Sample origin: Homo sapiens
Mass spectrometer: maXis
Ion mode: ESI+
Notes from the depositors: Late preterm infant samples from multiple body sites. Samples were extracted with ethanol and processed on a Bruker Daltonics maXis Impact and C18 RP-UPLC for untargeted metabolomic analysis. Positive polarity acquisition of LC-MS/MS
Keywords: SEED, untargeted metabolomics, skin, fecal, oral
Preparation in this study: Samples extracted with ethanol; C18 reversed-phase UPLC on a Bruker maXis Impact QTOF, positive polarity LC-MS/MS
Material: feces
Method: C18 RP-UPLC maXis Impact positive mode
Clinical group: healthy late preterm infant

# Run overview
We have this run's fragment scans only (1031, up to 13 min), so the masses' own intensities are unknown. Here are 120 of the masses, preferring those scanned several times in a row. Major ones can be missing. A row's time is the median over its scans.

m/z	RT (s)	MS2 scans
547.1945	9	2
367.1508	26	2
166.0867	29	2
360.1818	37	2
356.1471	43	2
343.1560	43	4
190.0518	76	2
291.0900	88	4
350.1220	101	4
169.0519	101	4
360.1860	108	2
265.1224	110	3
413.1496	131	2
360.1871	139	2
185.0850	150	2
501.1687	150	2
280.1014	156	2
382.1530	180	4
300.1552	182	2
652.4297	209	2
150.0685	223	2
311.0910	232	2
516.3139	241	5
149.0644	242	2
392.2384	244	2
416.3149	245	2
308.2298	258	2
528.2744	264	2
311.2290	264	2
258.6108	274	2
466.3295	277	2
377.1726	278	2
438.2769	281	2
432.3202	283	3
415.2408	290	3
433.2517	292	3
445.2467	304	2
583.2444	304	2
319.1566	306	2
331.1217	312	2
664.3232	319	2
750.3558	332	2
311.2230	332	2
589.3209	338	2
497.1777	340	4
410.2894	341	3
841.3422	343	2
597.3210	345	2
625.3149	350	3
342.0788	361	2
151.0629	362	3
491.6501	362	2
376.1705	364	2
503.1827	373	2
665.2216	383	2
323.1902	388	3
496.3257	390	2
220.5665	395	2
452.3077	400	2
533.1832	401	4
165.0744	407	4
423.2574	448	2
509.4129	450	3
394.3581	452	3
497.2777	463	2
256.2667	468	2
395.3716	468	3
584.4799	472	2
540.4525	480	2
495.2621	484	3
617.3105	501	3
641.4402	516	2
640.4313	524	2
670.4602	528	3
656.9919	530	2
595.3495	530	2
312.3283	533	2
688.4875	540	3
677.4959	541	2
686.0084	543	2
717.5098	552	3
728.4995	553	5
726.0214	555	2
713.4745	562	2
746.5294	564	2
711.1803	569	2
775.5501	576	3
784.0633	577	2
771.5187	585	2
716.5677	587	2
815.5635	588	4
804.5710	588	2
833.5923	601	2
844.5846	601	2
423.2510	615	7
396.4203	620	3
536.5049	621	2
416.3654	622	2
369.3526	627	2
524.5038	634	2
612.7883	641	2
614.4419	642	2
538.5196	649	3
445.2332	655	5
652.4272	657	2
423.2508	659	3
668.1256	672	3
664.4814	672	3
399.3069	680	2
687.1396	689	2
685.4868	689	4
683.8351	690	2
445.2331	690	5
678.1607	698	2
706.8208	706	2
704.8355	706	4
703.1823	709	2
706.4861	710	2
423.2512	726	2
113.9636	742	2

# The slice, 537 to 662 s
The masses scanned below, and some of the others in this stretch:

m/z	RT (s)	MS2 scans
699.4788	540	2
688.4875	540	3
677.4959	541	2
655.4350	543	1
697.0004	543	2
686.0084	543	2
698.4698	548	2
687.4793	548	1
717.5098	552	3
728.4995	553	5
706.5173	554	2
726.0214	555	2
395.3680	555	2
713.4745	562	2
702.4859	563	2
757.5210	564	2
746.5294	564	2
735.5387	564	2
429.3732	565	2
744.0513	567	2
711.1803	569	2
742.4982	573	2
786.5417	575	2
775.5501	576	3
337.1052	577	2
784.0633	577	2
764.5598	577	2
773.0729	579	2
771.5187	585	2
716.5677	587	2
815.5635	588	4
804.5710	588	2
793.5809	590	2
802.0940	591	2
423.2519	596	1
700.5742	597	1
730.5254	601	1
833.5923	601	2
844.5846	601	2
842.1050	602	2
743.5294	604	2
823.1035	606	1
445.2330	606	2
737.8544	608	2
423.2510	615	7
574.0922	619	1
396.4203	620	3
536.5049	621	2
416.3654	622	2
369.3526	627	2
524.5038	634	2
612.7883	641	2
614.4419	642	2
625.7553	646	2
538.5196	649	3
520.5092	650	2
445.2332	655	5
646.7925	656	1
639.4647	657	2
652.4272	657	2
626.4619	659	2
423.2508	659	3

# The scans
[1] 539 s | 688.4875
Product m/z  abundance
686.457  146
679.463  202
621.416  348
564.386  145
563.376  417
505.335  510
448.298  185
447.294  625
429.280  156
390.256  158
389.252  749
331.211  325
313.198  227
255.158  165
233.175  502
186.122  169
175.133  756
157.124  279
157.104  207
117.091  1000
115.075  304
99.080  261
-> Small ions: 157.124 C9H17O2+.

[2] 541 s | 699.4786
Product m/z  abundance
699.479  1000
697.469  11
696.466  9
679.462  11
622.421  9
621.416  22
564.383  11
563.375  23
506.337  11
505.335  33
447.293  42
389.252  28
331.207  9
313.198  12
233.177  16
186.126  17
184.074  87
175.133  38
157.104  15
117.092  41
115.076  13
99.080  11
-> A weak lead: PC 30:4, C38H68NO8P, [M+H]+. The selected precursor is its M+1 isotope peak. (p = 0.54)

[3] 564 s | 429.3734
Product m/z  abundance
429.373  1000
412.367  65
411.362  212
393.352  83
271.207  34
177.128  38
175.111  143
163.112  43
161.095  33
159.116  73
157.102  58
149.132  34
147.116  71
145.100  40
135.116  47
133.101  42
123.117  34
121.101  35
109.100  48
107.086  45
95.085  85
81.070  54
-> [M+H]+ of C29H48O2; a weak lead is CCC(CCC(C)C1CCC2C3C(=O)C=C4CC(O)CCC4(C)C3CCC12C)C(C)C or something close to it. (p = 0.51). Likely class: Steroids and steroid derivatives.
Annotated peaks: 81.070 C6H9+ | 95.085 C7H11+ | 107.086 C8H11+ | 109.100 C8H13+ | 121.101 C9H13+ | 123.117 C9H15+ | 133.101 C10H13+ | 135.116 C10H15+ | 145.100 C11H13+ | 147.116 C11H15+ | 149.132 C11H17+ | 157.102 C12H13+ | 159.116 C12H15+ | 161.095 C11H13O+ | 163.112 C11H15O+ | 175.111 C12H15O+ | 177.128 C12H17O+ | 271.207 C19H27O+ | 393.352 C29H45+ (2 H2O lost) | 411.362 C29H47O+ (H2O lost) | 429.373 precursor
Candidates for C29H48O2 [M+H]+, with the chance of each: CCC(CCC(C)C1CCC2C3C(=O)C=C4CC(O)CCC4(C)C3CCC12C)C(C)C: 0.24 | 6alpha-hydroxystigmast-4-en-3-one, CCC(CCC(C)C1CCC2C3CC(O)C4=CC(=O)CCC4(C)C3CCC12C)C(C)C: 0.10 | CCC(CCC(C)C1CCC2C3C(C=O)=C4CC(O)CCC4(C)C3CCC12C)C(C)C: 0.05 | not listed: 0.61

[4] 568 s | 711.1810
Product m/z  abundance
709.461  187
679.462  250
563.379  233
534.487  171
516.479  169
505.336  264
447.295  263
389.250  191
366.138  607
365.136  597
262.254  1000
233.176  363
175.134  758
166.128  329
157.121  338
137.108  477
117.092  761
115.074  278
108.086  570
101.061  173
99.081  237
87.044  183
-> Small ions: 87.044 C4H7O2+.

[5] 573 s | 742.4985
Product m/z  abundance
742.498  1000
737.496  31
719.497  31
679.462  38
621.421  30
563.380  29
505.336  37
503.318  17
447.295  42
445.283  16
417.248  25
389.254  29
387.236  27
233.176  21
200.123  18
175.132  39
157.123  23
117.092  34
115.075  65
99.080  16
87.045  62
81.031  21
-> Small ions: 87.045 C4H7O2+.

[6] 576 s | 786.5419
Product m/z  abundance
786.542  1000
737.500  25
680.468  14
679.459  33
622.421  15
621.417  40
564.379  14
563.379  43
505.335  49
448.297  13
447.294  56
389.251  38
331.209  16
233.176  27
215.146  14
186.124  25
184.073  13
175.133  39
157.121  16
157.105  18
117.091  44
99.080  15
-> Likely the lipid PC O-36:6 (C44H78NO7P, [M+Na]+). This ion alone may not settle the call. (p = 0.76).
Annotated peaks: 99.080 C6H11O+ | 117.091 C6H13O2+ | 157.121 C9H17O2+ | 175.133 C9H19O3+ | 186.124 C11H17NNa+ | 233.176 C12H25O4+ | 786.542 precursor

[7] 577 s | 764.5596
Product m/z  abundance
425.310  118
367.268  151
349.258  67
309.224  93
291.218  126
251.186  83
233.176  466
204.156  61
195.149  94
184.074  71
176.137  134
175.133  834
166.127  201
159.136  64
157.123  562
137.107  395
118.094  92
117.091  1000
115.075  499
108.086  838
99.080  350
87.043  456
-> Comes out with scan 6, and the two masses fit one molecule, C44H78NO7P, as [M+Na]+ there and [M+H]+ here. Likely the lipid PC O-36:6 (C44H78NO7P, [M+H]+). This scan alone may not settle the call. (p = 0.71).
Annotated peaks: 87.043 C4H7O2+ | 99.080 C6H11O+ | 115.075 C6H11O2+ | 117.091 C6H13O2+ | 157.123 C9H17O2+ | 175.133 C9H19O3+ | 184.074 C5H15NO4P+ | 233.176 C12H25O4+ | 309.224 C22H29O+

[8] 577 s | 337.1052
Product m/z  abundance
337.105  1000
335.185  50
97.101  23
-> Tentative composition C18H18NaO5+. This scan alone may not settle the call.

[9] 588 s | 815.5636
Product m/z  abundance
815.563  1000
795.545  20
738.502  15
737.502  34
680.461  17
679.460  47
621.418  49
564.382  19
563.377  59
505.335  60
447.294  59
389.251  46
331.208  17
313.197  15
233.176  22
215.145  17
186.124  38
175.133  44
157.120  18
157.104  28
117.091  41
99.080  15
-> Tentative composition C46H81NaO8P+. This ion alone may not settle the call. (p = 0.77).
Annotated peaks: 99.080 C6H11O+ | 117.091 C6H13O2+ | 175.133 C9H19O3+ | 215.145 C15H19O+ | 233.176 C12H25O4+ | 815.563 precursor

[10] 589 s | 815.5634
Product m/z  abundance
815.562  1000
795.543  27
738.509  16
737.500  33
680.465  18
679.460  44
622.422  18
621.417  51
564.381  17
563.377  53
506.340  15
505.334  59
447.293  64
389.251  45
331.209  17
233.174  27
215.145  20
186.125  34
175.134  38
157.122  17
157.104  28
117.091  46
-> Tentative composition C46H81NaO8P+. This ion alone may not settle the call.

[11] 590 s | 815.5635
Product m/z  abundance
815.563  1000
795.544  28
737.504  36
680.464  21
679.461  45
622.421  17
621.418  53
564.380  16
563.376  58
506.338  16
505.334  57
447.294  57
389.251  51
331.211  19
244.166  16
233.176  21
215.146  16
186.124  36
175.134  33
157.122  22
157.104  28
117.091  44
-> Tentative composition C46H81NaO8P+. This ion alone may not settle the call.

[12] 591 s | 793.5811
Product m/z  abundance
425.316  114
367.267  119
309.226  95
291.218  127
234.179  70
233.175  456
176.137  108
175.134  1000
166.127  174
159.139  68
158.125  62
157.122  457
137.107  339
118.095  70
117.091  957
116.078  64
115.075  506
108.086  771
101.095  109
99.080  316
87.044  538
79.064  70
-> Small ions: 87.044 C4H7O2+.

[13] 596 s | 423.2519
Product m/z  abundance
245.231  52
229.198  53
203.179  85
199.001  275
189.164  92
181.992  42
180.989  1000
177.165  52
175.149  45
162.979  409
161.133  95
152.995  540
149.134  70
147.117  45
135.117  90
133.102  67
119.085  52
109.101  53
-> C20H40O7P+; most likely C20H39O7P as [M+H]+. No structure assigned. This scan alone may not settle the call. (p = 0.86).
Annotated peaks: 109.101 C8H13+ | 119.085 C9H11+ | 133.102 C10H13+ | 135.117 C10H15+ | 147.117 C11H15+ | 149.134 C11H17+ | 152.995 C3H6O5P+ | 161.133 C12H17+ | 162.979 C4H4O5P+ | 175.149 C13H19+ | 177.165 C13H21+ | 180.989 C4H6O6P+ | 189.164 C14H21+ | 203.179 C15H23+
Candidates for C20H39O7P [M+H]+, with the chance of each: dibutyl 2-dibutoxyphosphorylbutanedioate, CCCCOC(=O)CC(C(=O)OCCCC)P(=O)(OCCCC)OCCCC: 0.30 | (1,4-dioctoxy-1,4-dioxobutan-2-yl)phosphonic acid, CCCCCCCCOC(=O)CC(C(=O)OCCCCCCCC)P(=O)(O)O: 0.11 | not listed: 0.59

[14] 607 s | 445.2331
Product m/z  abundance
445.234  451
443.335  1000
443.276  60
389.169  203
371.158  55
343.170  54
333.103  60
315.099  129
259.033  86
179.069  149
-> Tentative composition C20H39NaO7P+.

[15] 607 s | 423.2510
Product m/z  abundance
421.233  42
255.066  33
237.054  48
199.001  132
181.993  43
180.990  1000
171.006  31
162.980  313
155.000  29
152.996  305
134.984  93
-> Tentatively dibutyl 2-dibutoxyphosphorylbutanedioate, CCCCOC(=O)CC(C(=O)OCCCC)P(=O)(OCCCC)OCCCC (C20H39O7P, [M+H]+). (p = 0.64).
Annotated peaks: 134.984 C3H4O4P+ | 152.996 C3H6O5P+ | 162.980 C4H4O5P+ | 180.990 C4H6O6P+ | 237.054 C8H14O6P+
Candidates for C20H39O7P [M+H]+, with the chance of each: dibutyl 2-dibutoxyphosphorylbutanedioate, CCCCOC(=O)CC(C(=O)OCCCC)P(=O)(OCCCC)OCCCC: 0.64 | not listed: 0.36

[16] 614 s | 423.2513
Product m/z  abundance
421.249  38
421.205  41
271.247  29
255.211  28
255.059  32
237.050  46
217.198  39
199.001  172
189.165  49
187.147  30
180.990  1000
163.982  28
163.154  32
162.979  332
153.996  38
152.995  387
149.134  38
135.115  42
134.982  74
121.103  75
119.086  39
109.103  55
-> Tentatively dibutyl 2-dibutoxyphosphorylbutanedioate, CCCCOC(=O)CC(C(=O)OCCCC)P(=O)(OCCCC)OCCCC (C20H39O7P, [M+H]+). (p = 0.61).
Annotated peaks: 109.103 C8H13+ | 152.995 C3H6O5P+ | 162.979 C4H4O5P+ | 180.990 C4H6O6P+ | 189.165 C14H21+ | 199.001 C4H8O7P+
Candidates for C20H39O7P [M+H]+, with the chance of each: dibutyl 2-dibutoxyphosphorylbutanedioate, CCCCOC(=O)CC(C(=O)OCCCC)P(=O)(OCCCC)OCCCC: 0.61 | not listed: 0.39

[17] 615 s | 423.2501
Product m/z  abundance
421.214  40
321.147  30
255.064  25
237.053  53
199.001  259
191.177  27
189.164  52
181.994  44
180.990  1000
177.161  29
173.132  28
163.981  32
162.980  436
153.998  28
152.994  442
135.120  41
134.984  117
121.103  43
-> Tentatively dibutyl 2-dibutoxyphosphorylbutanedioate, CCCCOC(=O)CC(C(=O)OCCCC)P(=O)(OCCCC)OCCCC (C20H39O7P, [M+H]+). (p = 0.63).
Annotated peaks: 121.103 C9H13+ | 134.984 C3H4O4P+ | 152.994 C3H6O5P+ | 162.980 C4H4O5P+ | 180.990 C4H6O6P+ | 189.164 C14H21+ | 237.053 C8H14O6P+
Candidates for C20H39O7P [M+H]+, with the chance of each: dibutyl 2-dibutoxyphosphorylbutanedioate, CCCCOC(=O)CC(C(=O)OCCCC)P(=O)(OCCCC)OCCCC: 0.63 | not listed: 0.37

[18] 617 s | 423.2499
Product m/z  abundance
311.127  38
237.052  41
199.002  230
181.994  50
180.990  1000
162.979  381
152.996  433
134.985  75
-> Tentatively dibutyl 2-dibutoxyphosphorylbutanedioate, CCCCOC(=O)CC(C(=O)OCCCC)P(=O)(OCCCC)OCCCC (C20H39O7P, [M+H]+). (p = 0.64).
Annotated peaks: 134.985 C3H4O4P+ | 152.996 C3H6O5P+ | 162.979 C4H4O5P+ | 180.990 C4H6O6P+ | 237.052 C8H14O6P+
Candidates for C20H39O7P [M+H]+, with the chance of each: dibutyl 2-dibutoxyphosphorylbutanedioate, CCCCOC(=O)CC(C(=O)OCCCC)P(=O)(OCCCC)OCCCC: 0.64 | not listed: 0.36

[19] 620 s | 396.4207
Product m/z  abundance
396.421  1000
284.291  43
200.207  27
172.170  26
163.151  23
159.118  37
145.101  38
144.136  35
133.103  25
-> Ion formula C26H54NO+; adduct and structure open. This scan alone may not settle the call.

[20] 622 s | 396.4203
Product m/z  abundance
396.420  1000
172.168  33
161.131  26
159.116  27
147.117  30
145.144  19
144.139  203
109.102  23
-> C26H54NO+; most likely C26H53NO as [M+H]+. No structure assigned. (p = 0.70).
Annotated peaks: 109.102 C8H13+ | 144.139 C8H18NO+ | 396.420 precursor
Candidates for C26H53NO [M+H]+, with the chance of each: 16-methyl-N-octylheptadecanamide, CCCCCCCCNC(=O)CCCCCCCCCCCCCCC(C)C: 0.09 | N-octadecyloctanamide, CCCCCCCCCCCCCCCCCCNC(=O)CCCCCCC: 0.04 | not listed: 0.87

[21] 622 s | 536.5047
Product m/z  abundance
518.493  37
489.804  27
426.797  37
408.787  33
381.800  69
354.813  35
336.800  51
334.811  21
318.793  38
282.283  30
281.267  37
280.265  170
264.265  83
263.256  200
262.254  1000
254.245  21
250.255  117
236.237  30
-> C34H66NO3+; most likely C34H65NO3 as [M+H]+. No structure assigned. This scan alone may not settle the call. (p = 0.81).
Annotated peaks: 250.255 C17H32N+ | 262.254 C18H32N+ | 280.265 C18H34NO+

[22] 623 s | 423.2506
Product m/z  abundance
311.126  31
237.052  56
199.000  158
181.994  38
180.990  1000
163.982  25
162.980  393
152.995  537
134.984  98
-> Tentatively dibutyl 2-dibutoxyphosphorylbutanedioate, CCCCOC(=O)CC(C(=O)OCCCC)P(=O)(OCCCC)OCCCC (C20H39O7P, [M+H]+). (p = 0.64).
Annotated peaks: 134.984 C3H4O4P+ | 152.995 C3H6O5P+ | 162.980 C4H4O5P+ | 180.990 C4H6O6P+ | 199.000 C4H8O7P+ | 237.052 C8H14O6P+
Candidates for C20H39O7P [M+H]+, with the chance of each: dibutyl 2-dibutoxyphosphorylbutanedioate, CCCCOC(=O)CC(C(=O)OCCCC)P(=O)(OCCCC)OCCCC: 0.64 | not listed: 0.36

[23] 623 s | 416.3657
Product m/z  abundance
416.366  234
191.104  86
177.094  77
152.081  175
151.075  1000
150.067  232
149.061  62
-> Candidate ion formulas, none certain: C26H46N3O+, score 0.37.

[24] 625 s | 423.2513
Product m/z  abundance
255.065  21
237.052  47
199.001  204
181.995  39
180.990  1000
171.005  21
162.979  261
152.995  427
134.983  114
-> Tentatively dibutyl 2-dibutoxyphosphorylbutanedioate, CCCCOC(=O)CC(C(=O)OCCCC)P(=O)(OCCCC)OCCCC (C20H39O7P, [M+H]+). (p = 0.64).
Annotated peaks: 134.983 C3H4O4P+ | 152.995 C3H6O5P+ | 162.979 C4H4O5P+ | 180.990 C4H6O6P+ | 199.001 C4H8O7P+ | 237.052 C8H14O6P+
Candidates for C20H39O7P [M+H]+, with the chance of each: dibutyl 2-dibutoxyphosphorylbutanedioate, CCCCOC(=O)CC(C(=O)OCCCC)P(=O)(OCCCC)OCCCC: 0.64 | not listed: 0.36

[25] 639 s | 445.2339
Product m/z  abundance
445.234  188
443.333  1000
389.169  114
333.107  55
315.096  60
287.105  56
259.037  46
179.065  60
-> Tentative composition C20H39NaO7P+. Much of the strong signal is not assigned to this ion.

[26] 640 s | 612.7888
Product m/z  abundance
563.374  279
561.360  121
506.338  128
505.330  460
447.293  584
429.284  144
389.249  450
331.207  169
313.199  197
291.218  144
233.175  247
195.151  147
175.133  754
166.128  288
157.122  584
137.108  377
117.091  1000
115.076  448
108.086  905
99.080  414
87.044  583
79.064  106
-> Small ions: 137.108 C8H13N2+, 87.044 C4H7O2+.

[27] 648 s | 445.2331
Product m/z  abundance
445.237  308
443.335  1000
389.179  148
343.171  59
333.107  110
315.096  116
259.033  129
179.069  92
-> Tentative composition C20H39NaO7P+. Much of the strong signal is not assigned to this ion.

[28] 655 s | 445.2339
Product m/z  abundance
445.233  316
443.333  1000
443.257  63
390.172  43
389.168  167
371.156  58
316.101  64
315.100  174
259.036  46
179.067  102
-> Ion formula C20H39NaO7P+; adduct and structure open. This ion alone may not settle the call. Much of the strong signal is not assigned to this ion.

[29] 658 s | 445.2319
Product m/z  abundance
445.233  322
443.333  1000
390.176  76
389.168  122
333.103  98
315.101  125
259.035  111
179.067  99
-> Tentative composition C20H39NaO7P+. Much of the strong signal is not assigned to this ion.

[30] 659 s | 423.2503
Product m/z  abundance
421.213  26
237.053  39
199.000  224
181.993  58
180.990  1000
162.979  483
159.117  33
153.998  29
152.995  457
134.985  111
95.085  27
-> Tentatively dibutyl 2-dibutoxyphosphorylbutanedioate, CCCCOC(=O)CC(C(=O)OCCCC)P(=O)(OCCCC)OCCCC (C20H39O7P, [M+H]+). (p = 0.64).
Annotated peaks: 134.985 C3H4O4P+ | 152.995 C3H6O5P+ | 162.979 C4H4O5P+ | 180.990 C4H6O6P+ | 199.000 C4H8O7P+
Candidates for C20H39O7P [M+H]+, with the chance of each: dibutyl 2-dibutoxyphosphorylbutanedioate, CCCCOC(=O)CC(C(=O)OCCCC)P(=O)(OCCCC)OCCCC: 0.64 | not listed: 0.36

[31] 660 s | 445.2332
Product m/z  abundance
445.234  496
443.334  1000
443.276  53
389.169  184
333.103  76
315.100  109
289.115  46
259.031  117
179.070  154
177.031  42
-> Elutes with scan 30, and together they fit one molecule, C20H39O7P, as [M+H]+ there and [M+Na]+ here. That would make the ion C20H39NaO7P+.

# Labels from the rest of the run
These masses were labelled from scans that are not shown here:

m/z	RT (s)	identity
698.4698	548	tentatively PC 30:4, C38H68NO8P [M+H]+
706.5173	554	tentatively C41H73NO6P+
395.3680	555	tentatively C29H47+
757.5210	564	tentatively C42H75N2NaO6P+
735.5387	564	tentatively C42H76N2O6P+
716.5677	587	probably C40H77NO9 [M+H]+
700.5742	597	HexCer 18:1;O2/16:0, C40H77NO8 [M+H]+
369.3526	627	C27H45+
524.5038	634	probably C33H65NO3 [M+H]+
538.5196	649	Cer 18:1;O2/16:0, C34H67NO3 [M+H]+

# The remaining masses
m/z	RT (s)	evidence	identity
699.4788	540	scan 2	perhaps an isotope peak of C38H69NO8P+
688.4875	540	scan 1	unassigned
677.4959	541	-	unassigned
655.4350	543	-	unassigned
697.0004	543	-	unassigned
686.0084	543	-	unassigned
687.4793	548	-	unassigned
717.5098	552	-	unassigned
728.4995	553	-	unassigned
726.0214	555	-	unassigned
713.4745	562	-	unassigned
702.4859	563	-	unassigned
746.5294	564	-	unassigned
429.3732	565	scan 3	tentatively CCC(CCC(C)C1CCC2C3C(=O)C=C4CC(O)CCC4(C)C3CCC12C)C(C)C or an isomer, C29H48O2 [M+H]+
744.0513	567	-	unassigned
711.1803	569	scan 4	unassigned
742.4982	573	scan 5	unassigned
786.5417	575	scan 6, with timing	probably [M+Na]+ of the molecule that gives 764.5598 (likely PC O-36:6)
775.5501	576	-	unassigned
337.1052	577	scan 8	tentatively C18H18NaO5+
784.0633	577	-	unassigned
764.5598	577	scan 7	likely PC O-36:6, C44H78NO7P [M+H]+
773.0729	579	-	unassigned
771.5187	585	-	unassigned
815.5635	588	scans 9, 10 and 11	tentatively C46H81NaO8P+
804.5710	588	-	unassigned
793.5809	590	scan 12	unassigned
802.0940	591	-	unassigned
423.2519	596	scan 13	probably C20H39O7P [M+H]+
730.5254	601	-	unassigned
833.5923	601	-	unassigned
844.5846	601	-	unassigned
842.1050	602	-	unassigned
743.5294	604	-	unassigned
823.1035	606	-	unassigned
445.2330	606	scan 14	tentatively C20H39NaO7P+
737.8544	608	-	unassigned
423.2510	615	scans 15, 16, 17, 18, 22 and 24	tentatively dibutyl 2-dibutoxyphosphorylbutanedioate, C20H39O7P [M+H]+, usually a lab contaminant
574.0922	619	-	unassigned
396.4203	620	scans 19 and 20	probably C26H53NO [M+H]+
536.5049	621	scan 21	probably C34H65NO3 [M+H]+
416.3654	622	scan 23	unassigned
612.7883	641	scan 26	unassigned
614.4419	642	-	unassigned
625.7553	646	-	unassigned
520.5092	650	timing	probably [M+H-H2O]+ of the molecule that gives 538.5196 (Cer 18:1;O2/16:0)
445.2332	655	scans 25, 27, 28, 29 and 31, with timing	probably [M+Na]+ of the molecule that gives 423.2508 (tentatively dibutyl 2-dibutoxyphosphorylbutanedioate), usually a lab contaminant
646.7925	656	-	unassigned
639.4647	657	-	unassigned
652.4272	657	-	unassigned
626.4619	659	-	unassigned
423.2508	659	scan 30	tentatively dibutyl 2-dibutoxyphosphorylbutanedioate, C20H39O7P [M+H]+, usually a lab contaminant

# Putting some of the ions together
- At 577 s, 2 masses probably come from one molecule, likely PC O-36:6 (C44H78NO7P): 764.5598 [M+H]+ and 786.5417 [M+Na]+.
- At 649 s, 2 masses probably come from one molecule, Cer 18:1;O2/16:0 (C34H67NO3): 538.5196 [M+H]+ and 520.5092 [M+H-H2O]+.
- At 659 s, 2 masses probably come from one molecule, tentatively dibutyl 2-dibutoxyphosphorylbutanedioate (C20H39O7P), usually a lab contaminant: 423.2508 [M+H]+ and 445.2332 [M+Na]+.